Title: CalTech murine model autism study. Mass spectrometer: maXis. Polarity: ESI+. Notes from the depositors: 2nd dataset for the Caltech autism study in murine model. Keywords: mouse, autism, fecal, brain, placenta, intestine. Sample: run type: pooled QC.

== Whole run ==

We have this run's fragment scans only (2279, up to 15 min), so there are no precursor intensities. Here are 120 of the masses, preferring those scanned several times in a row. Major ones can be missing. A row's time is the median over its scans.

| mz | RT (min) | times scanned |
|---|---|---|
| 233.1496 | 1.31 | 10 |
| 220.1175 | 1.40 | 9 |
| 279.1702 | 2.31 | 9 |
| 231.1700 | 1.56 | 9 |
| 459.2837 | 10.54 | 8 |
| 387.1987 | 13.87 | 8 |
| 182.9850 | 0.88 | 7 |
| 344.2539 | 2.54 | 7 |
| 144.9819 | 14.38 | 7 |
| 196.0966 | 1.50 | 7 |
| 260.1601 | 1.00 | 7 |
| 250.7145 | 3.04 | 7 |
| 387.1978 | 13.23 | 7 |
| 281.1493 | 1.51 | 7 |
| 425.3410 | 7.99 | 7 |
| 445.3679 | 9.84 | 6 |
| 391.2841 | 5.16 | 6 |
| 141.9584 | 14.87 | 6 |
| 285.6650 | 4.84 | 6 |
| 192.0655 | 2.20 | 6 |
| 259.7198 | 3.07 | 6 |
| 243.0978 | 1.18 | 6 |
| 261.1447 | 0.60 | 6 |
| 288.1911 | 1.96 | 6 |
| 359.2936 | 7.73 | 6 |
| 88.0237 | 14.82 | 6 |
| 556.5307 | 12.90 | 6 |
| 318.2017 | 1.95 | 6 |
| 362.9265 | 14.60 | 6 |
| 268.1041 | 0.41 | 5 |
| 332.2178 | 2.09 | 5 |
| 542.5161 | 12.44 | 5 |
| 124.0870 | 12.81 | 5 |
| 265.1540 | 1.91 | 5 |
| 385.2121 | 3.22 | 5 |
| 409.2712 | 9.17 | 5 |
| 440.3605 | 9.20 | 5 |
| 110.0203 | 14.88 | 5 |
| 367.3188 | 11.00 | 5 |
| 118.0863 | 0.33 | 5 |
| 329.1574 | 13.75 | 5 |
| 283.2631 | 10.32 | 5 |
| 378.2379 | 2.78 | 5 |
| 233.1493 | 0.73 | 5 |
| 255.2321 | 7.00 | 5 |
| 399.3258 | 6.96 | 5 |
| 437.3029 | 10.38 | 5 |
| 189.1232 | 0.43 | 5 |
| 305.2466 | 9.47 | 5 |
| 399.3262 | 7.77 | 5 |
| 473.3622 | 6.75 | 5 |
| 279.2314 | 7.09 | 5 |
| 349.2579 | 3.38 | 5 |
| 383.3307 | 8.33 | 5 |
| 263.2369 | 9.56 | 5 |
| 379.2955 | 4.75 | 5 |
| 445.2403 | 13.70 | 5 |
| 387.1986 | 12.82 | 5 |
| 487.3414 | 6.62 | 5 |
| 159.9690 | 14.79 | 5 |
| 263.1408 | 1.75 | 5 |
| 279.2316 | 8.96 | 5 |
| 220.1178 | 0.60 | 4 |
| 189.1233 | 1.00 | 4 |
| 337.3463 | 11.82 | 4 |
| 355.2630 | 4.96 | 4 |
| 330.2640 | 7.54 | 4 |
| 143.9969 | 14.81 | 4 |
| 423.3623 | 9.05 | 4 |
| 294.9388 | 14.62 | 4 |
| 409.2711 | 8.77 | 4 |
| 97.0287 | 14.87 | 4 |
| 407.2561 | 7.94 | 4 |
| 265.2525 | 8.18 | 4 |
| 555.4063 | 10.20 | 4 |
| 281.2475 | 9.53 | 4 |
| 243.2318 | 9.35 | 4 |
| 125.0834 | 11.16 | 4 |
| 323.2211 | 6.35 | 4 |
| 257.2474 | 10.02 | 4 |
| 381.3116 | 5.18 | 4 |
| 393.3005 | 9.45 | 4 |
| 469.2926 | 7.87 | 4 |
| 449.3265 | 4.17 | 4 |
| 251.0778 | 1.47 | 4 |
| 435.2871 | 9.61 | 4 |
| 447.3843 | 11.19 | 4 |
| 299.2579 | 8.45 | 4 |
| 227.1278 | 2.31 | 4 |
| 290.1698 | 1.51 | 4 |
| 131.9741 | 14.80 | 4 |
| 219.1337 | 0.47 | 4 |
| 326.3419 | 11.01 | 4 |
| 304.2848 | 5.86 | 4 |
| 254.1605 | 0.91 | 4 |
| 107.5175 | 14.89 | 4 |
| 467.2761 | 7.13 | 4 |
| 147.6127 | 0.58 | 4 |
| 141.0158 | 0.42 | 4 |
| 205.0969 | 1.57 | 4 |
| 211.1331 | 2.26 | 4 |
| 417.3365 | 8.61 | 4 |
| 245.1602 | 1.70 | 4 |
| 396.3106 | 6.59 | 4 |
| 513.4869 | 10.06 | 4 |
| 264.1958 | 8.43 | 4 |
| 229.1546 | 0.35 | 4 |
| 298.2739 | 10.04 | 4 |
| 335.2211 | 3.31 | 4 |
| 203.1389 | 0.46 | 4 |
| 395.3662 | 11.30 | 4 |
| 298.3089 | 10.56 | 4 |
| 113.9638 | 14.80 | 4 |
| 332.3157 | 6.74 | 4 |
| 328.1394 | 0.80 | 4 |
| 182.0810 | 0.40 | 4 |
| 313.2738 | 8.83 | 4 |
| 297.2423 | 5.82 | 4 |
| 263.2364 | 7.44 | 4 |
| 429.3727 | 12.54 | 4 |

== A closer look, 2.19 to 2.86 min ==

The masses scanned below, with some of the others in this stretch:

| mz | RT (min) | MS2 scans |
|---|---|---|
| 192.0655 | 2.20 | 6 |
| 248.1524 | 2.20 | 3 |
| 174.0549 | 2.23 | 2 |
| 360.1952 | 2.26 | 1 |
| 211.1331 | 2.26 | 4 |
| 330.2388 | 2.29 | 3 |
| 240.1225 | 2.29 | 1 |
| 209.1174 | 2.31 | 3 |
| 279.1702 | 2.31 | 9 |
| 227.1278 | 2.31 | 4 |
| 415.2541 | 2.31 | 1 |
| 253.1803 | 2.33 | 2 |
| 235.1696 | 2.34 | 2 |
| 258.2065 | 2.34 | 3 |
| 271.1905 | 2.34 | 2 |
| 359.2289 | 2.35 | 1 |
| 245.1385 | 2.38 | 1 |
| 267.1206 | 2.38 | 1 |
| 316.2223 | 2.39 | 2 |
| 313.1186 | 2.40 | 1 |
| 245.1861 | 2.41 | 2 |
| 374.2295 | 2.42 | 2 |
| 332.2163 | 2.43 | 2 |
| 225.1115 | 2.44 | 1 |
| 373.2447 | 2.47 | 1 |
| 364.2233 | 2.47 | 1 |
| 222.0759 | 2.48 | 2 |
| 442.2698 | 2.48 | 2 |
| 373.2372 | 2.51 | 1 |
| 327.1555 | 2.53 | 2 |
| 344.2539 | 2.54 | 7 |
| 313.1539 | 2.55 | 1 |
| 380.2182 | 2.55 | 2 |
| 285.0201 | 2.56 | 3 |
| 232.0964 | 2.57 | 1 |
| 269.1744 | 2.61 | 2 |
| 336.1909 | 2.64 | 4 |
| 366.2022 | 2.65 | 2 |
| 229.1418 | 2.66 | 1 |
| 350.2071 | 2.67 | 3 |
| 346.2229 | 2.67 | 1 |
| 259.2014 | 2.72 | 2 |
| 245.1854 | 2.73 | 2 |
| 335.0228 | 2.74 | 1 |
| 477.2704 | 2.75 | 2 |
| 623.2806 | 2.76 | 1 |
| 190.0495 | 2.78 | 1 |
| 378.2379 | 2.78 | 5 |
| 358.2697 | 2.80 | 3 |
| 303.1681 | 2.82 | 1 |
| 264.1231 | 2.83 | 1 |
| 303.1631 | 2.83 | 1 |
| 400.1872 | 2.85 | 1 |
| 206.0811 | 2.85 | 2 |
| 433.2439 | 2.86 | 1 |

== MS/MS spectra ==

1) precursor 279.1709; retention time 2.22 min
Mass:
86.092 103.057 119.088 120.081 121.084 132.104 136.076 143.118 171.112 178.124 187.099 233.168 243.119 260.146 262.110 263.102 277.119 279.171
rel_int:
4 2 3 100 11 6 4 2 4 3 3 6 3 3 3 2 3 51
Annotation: Tentatively H-Ile-Phe, CCC(C)C(N)C(=O)NC(Cc1ccccc1)C(=O)O or a related isomer (C15H22N2O3, [M+H]+). Class: Carboxylic acids and derivatives. This scan alone may not settle the call.
Fragment ions: m/z 120.081 C8H10N+; m/z 171.112 C8H15N2O2+; m/z 279.171 C15H23N2O3+ precursor
Chance of each structure for C15H22N2O3 [M+H]+: H-Ile-Phe, CCC(C)C(N)C(=O)NC(Cc1ccccc1)C(=O)O, p=0.26; H-Leu-Phe-OH, CC(C)CC(N)C(=O)NC(Cc1ccccc1)C(=O)O, p=0.16; not listed, p=0.58

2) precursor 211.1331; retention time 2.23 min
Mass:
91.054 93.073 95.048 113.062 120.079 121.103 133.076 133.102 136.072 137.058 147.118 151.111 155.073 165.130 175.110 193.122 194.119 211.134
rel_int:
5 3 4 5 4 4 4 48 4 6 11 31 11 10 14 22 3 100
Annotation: The ion is C12H19O3+. This scan alone may not settle the call.
Fragment ions: m/z 91.054 C7H7+; m/z 133.102 C10H13+; m/z 151.111 C10H15O+; m/z 193.122 C12H17O2+; m/z 211.134 C12H19O3+ precursor

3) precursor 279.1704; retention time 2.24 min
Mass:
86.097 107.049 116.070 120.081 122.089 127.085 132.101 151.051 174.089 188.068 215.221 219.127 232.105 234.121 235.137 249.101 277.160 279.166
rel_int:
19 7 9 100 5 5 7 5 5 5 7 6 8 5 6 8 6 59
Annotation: Low-mass fragments fit 120.081 C8H10N+, 116.070 C5H10NO2+, 86.097 C5H12N+. Ranked ion formulas (unconfirmed): C15H23N2O3+, score 0.39.

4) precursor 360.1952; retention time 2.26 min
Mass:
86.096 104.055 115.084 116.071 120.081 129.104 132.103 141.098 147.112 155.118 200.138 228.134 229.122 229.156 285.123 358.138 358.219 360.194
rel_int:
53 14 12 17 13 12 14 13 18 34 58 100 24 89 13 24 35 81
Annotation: Low-mass fragments fit 155.118 C8H15N2O+, 132.103 C6H14NO2+, 120.081 C8H10N+, 116.071 C5H10NO2+, 86.096 C5H12N+.

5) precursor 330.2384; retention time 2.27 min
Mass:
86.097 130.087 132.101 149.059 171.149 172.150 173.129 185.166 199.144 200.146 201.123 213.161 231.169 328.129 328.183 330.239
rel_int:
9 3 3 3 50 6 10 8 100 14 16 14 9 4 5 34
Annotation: Ion C16H32N3O4+, likely [M+H]+ of C16H31N3O4; structure open.
Fragment ions: m/z 86.097 C5H12N+; m/z 171.149 C9H19N2O+; m/z 173.129 C8H17N2O2+; m/z 199.144 C10H19N2O2+; m/z 201.123 C9H17N2O3+; m/z 213.161 C11H21N2O2+; m/z 231.169 C11H23N2O3+; m/z 330.239 C16H32N3O4+ precursor
Chance of each structure for C16H31N3O4 [M+H]+: Val-Val-Ile, CCC(C)C(NC(=O)C(NC(=O)C(N)C(C)C)C(C)C)C(=O)O, p=0.16; Val-Val-Leu, CC(C)CC(NC(=O)C(NC(=O)C(N)C(C)C)C(C)C)C(=O)O, p=0.12; not listed, p=0.72

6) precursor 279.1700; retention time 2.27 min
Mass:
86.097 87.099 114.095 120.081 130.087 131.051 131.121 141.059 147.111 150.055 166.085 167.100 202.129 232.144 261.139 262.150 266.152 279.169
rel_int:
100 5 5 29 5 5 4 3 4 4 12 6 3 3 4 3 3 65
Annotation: Tentatively H-Ile-Phe, CCC(C)C(N)C(=O)NC(Cc1ccccc1)C(=O)O or a related isomer (C15H22N2O3, [M+H]+).
Fragment ions: m/z 86.097 C5H12N+; m/z 120.081 C8H10N+; m/z 130.087 C6H12NO2+; m/z 150.055 C8H8NO2+; m/z 279.169 C15H23N2O3+ precursor
Chance of each structure for C15H22N2O3 [M+H]+: H-Ile-Phe, CCC(C)C(N)C(=O)NC(Cc1ccccc1)C(=O)O, p=0.33; H-Leu-Phe-OH, CC(C)CC(N)C(=O)NC(Cc1ccccc1)C(=O)O, p=0.22; not listed, p=0.45

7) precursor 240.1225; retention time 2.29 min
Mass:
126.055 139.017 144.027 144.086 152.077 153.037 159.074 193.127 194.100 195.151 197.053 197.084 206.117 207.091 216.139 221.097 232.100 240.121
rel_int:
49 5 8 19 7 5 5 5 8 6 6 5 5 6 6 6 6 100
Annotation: Low-mass fragments fit 126.055 C6H8NO2+.

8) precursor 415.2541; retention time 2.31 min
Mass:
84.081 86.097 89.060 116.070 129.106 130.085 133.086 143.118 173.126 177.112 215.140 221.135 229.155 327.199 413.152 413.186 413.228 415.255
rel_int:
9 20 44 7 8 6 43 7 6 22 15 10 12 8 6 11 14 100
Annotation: Low-mass fragments fit 143.118 C7H15N2O+, 133.086 C6H13O3+, 116.070 C5H10NO2+, 89.060 C4H9O2+, 86.097 C5H12N+, 84.081 C5H10N+.

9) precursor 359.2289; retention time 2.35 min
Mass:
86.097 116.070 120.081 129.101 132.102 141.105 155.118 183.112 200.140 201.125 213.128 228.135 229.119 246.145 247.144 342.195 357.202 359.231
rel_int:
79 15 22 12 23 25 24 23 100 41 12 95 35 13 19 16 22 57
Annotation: Ion C16H31N4O5+, likely [M+H]+ of C16H30N4O5; structure open.
Fragment ions: m/z 86.097 C5H12N+; m/z 116.070 C5H10NO2+; m/z 120.081 C8H10N+; m/z 132.102 C6H14NO2+; m/z 155.118 C8H15N2O+; m/z 200.140 C9H18N3O2+; m/z 228.135 C10H18N3O3+; m/z 229.119 C10H17N2O4+; m/z 246.145 C10H20N3O4+; m/z 247.144 C14H19N2O2+; m/z 359.231 C16H31N4O5+ precursor

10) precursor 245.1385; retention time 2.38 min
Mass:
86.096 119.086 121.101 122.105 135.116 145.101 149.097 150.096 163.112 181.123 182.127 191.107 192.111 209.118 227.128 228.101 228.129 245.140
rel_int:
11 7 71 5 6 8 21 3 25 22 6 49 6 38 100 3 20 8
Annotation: Level 4: C12H20O5 | [M+H]+.
Fragment ions: m/z 119.086 C9H11+; m/z 121.101 C9H13+; m/z 145.101 C11H13+; m/z 149.097 C10H13O+; m/z 163.112 C11H15O+; m/z 181.123 C11H17O2+; m/z 191.107 C12H15O2+; m/z 209.118 C12H17O3+; m/z 227.128 C12H19O4+; m/z 245.140 C12H21O5+ precursor

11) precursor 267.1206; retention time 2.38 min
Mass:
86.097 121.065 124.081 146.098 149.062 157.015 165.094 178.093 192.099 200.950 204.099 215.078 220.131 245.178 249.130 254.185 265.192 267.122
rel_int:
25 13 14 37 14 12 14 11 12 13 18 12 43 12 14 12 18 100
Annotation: Appears at about the same time as scan 10, and together they fit one molecule, C12H20O5, as [M+H]+ there and [M+Na]+ here. Going by this scan only: Low-mass fragments fit 86.097 C5H12N+.

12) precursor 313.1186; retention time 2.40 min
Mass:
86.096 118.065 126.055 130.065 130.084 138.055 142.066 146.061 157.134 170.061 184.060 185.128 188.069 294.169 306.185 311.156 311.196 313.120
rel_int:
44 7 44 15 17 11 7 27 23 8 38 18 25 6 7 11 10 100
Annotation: Ion formula probably C17H17N2O4+.

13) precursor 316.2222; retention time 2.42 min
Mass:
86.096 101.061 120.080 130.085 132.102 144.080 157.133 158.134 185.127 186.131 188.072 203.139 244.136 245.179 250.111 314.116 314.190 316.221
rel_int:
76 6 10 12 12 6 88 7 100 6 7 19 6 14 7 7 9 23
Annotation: Ion C15H30N3O4+, likely [M+H]+ of C15H29N3O4; structure open. This scan alone may not settle the call.
Fragment ions: m/z 86.096 C5H12N+; m/z 120.080 C8H10N+; m/z 130.085 C6H12NO2+; m/z 132.102 C6H14NO2+; m/z 144.080 C10H10N+; m/z 157.133 C8H17N2O+; m/z 185.127 C9H17N2O2+; m/z 203.139 C9H19N2O3+; m/z 316.221 C15H30N3O4+ precursor
Chance of each structure for C15H29N3O4 [M+H]+: Leu-Ala-Leu, CC(C)CC(N)C(=O)NC(C)C(=O)NC(CC(C)C)C(=O)O, p=0.05; Ala-Leu-Leu, CC(C)CC(NC(=O)C(CC(C)C)NC(=O)C(C)N)C(=O)O, p=0.05; Ile-Ala-Ile, CCC(C)C(N)C(=O)NC(C)C(=O)NC(C(=O)O)C(C)CC, p=0.03; Ala-Ile-Ile, CCC(C)C(NC(=O)C(NC(=O)C(C)N)C(C)CC)C(=O)O, p=0.03; not listed, p=0.84

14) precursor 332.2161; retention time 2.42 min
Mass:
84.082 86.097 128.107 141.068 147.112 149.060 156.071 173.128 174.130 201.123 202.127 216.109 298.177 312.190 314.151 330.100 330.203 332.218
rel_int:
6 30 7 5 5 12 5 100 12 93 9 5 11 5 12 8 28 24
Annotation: Ion C15H30N3O5+, likely [M+H]+ of C15H29N3O5; structure open. Class: Carboxylic acids and derivatives.
Fragment ions: m/z 84.082 C5H10N+; m/z 86.097 C5H12N+; m/z 128.107 C7H14NO+; m/z 147.112 C6H15N2O2+; m/z 149.060 C9H9O2+; m/z 173.128 C8H17N2O2+; m/z 201.123 C9H17N2O3+; m/z 298.177 C14H24N3O4+; m/z 332.218 C15H30N3O5+ precursor
Chance of each structure for C15H29N3O5 [M+H]+: Ser-Leu-Leu, CC(C)CC(NC(=O)C(CC(C)C)NC(=O)C(N)CO)C(=O)O, p=0.23; Ser-Leu-Ile, CCC(C)C(NC(=O)C(CC(C)C)NC(=O)C(N)CO)C(=O)O, p=0.09; Ser-Ile-Leu, CCC(C)C(NC(=O)C(N)CO)C(=O)NC(CC(C)C)C(=O)O, p=0.07; Ser-Ile-Ile, CCC(C)C(NC(=O)C(NC(=O)C(N)CO)C(C)CC)C(=O)O, p=0.05; not listed, p=0.56

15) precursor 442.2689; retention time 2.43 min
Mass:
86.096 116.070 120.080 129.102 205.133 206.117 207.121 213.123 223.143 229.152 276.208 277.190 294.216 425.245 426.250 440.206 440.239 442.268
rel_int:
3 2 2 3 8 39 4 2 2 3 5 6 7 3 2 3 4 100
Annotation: Ion C25H36N3O4+, likely [M+H]+ of C25H35N3O4; structure open.
Fragment ions: m/z 86.096 C5H12N+; m/z 116.070 C5H10NO2+; m/z 120.080 C8H10N+; m/z 129.102 C6H13N2O+; m/z 205.133 C12H17N2O+; m/z 206.117 C12H16NO2+; m/z 213.123 C10H17N2O3+; m/z 276.208 C18H28O2+•; m/z 277.190 C16H25N2O2+; m/z 294.216 C16H28N3O2+; m/z 425.245 C25H33N2O4+; m/z 442.268 C25H36N3O4+ precursor
Chance of each structure for C25H35N3O4 [M+H]+: NCCCCN(CCCNC(=O)CCc1ccc(O)cc1)C(=O)CCc1ccc(O)cc1 (in silico), p=0.13; O=C(CCc1ccc(O)cc1)NCCCCNCCCNC(=O)CCc1ccc(O)cc1 (in silico), p=0.05; not listed, p=0.82

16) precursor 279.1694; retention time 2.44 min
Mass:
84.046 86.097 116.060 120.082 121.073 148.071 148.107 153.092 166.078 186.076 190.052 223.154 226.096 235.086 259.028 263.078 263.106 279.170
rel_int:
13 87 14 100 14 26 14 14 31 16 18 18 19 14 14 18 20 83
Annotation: Ion C15H23N2O3+, likely [M+H]+ of C15H22N2O3; structure open.

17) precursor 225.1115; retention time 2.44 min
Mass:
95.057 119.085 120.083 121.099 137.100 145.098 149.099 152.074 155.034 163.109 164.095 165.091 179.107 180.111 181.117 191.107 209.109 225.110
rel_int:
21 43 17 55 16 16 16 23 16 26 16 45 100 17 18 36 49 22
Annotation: Losses from the precursor: CH2O2 to 179.107, C2H4O2 to 165.091. Low-mass fragments fit 155.034 C7H7O4+, 119.085 C9H11+.

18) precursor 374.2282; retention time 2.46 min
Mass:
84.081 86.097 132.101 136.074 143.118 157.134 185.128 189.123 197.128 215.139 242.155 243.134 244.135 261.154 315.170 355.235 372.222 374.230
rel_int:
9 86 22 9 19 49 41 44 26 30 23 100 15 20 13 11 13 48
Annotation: Ion formula probably C17H32N3O6+.
Fragment ions: m/z 84.081 C5H10N+; m/z 86.097 C5H12N+; m/z 132.101 C6H14NO2+; m/z 143.118 C7H15N2O+; m/z 157.134 C8H17N2O+; m/z 185.128 C9H17N2O2+; m/z 189.123 C8H17N2O3+; m/z 197.128 C10H17N2O2+; m/z 215.139 C10H19N2O3+; m/z 242.155 C16H20NO+; m/z 243.134 C11H19N2O4+; m/z 374.230 C17H32N3O6+ precursor

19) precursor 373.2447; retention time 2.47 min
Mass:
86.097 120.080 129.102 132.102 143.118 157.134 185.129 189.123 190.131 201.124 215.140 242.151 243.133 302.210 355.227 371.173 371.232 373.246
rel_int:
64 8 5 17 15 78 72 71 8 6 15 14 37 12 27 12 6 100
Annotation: Ion C17H33N4O5+, likely [M+H]+ of C17H32N4O5; structure open. Class: Polypeptides.
Fragment ions: m/z 86.097 C5H12N+; m/z 120.080 C8H10N+; m/z 129.102 C6H13N2O+; m/z 132.102 C6H14NO2+; m/z 143.118 C7H15N2O+; m/z 157.134 C8H17N2O+; m/z 185.129 C9H17N2O2+; m/z 189.123 C8H17N2O3+; m/z 201.124 C9H17N2O3+; m/z 215.140 C10H19N2O3+; m/z 243.133 C11H19N2O4+; m/z 373.246 C17H33N4O5+ precursor

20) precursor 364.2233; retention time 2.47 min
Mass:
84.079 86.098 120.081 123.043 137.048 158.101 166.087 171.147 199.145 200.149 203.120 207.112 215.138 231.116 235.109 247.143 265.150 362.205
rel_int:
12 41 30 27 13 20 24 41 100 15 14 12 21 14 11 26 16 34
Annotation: Low-mass fragments fit 120.081 C8H10N+.

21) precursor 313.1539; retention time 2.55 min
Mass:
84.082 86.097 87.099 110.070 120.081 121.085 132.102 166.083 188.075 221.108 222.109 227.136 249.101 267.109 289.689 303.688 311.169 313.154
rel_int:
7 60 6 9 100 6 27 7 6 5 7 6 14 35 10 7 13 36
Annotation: Ion C18H21N2O3+, likely [M+H]+ of C18H20N2O3; structure open.
Fragment ions: m/z 86.097 C5H12N+; m/z 120.081 C8H10N+; m/z 132.102 C6H14NO2+; m/z 221.108 C15H13N2+; m/z 313.154 C18H21N2O3+ precursor
Chance of each structure for C18H20N2O3 [M+H]+: Phe-Phe, NC(Cc1ccccc1)C(=O)NC(Cc1ccccc1)C(=O)O, p=0.34; not listed, p=0.66

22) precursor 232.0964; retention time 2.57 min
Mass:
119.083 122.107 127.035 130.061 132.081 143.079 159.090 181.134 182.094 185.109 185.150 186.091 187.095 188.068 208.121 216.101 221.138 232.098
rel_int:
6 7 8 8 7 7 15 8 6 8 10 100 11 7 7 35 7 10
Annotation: The ion is C13H14NO3+.
Fragment ions: m/z 132.081 C9H10N+; m/z 186.091 C12H12NO+; m/z 232.098 C13H14NO3+ precursor

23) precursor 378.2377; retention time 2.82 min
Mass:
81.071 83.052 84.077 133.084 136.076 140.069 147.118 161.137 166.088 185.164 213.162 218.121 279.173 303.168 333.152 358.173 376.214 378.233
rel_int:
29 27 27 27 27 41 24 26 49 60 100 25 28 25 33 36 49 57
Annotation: Low-mass fragments fit 136.076 C8H10NO+, 81.071 C6H9+.

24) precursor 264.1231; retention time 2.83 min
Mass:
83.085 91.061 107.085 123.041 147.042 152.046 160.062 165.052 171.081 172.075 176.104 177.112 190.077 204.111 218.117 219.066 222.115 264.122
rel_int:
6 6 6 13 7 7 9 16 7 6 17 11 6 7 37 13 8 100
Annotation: Ion formula probably C14H18NO4+.

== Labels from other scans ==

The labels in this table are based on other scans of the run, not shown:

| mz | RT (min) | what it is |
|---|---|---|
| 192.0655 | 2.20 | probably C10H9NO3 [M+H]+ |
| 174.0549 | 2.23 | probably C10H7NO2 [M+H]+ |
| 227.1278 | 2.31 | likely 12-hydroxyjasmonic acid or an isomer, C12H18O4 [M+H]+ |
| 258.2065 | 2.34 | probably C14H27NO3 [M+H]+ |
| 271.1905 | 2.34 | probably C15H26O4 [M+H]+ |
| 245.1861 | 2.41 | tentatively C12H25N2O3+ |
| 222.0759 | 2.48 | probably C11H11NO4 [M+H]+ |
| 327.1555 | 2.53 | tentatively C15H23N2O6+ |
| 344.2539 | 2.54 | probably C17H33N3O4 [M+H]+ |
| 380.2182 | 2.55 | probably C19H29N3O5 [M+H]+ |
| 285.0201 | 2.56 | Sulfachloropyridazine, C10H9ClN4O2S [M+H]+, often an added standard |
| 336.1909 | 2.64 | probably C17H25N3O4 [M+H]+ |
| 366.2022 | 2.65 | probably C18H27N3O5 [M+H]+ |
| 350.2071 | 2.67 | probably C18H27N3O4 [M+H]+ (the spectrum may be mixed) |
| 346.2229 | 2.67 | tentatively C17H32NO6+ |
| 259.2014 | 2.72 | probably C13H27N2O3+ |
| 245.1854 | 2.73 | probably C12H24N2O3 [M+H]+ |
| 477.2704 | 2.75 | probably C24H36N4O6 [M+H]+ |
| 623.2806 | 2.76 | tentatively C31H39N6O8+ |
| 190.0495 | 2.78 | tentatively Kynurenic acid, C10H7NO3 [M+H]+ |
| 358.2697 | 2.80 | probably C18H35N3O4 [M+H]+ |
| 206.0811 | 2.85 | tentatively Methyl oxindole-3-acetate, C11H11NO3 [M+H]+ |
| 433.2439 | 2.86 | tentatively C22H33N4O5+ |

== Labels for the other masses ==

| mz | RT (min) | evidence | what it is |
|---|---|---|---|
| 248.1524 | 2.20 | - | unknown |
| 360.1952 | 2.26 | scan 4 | unknown |
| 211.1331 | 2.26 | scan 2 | probably C12H19O3+ |
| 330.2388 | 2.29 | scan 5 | probably C16H31N3O4 [M+H]+ |
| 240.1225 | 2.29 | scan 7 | unknown |
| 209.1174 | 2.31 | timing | probably [M+H-H2O]+ of the molecule that gives 227.1278 (likely 12-hydroxyjasmonic acid or an isomer) |
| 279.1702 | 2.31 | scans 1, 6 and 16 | tentatively H-Ile-Phe or an isomer, C15H22N2O3 [M+H]+ |
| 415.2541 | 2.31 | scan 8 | unknown |
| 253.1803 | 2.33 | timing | probably [M+H-H2O]+ of the molecule that gives 271.1905 (C15H26O4) |
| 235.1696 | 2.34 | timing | probably [M+H-2H2O]+ of the molecule that gives 271.1905 (C15H26O4) |
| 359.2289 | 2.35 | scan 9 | probably C16H30N4O5 [M+H]+ |
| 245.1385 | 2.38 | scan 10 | probably C12H20O5 [M+H]+ |
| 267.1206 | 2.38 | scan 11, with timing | probably [M+Na]+ of the molecule that gives 245.1385 (C12H20O5) |
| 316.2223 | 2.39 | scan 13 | probably C15H29N3O4 [M+H]+ |
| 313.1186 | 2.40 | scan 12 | tentatively C17H17N2O4+ |
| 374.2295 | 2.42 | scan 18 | tentatively C17H32N3O6+ |
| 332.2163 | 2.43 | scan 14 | probably C15H29N3O5 [M+H]+ |
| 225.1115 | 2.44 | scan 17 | unknown |
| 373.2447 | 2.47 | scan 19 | probably C17H32N4O5 [M+H]+ |
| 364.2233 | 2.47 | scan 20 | unknown |
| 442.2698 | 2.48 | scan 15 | probably C25H35N3O4 [M+H]+ |
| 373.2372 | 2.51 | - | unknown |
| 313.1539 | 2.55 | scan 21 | probably C18H20N2O3 [M+H]+ |
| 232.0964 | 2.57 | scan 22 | C13H14NO3+ |
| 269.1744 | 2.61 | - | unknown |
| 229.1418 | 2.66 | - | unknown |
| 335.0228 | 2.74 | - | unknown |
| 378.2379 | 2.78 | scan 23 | unknown |
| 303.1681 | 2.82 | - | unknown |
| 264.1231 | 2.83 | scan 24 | tentatively C14H18NO4+ |
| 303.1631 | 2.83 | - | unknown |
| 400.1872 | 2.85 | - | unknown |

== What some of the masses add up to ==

- At 2.31 min, 2 masses probably come from one molecule, likely 12-hydroxyjasmonic acid or an isomer (C12H18O4): 227.1278 [M+H]+ and 209.1174 [M+H-H2O]+.
- At 2.34 min, 3 masses probably come from one molecule, C15H26O4: 271.1905 [M+H]+, 253.1803 [M+H-H2O]+ and 235.1696 [M+H-2H2O]+.
- At 2.38 min, 2 masses probably come from one molecule, C12H20O5: 245.1385 [M+H]+ and 267.1206 [M+Na]+.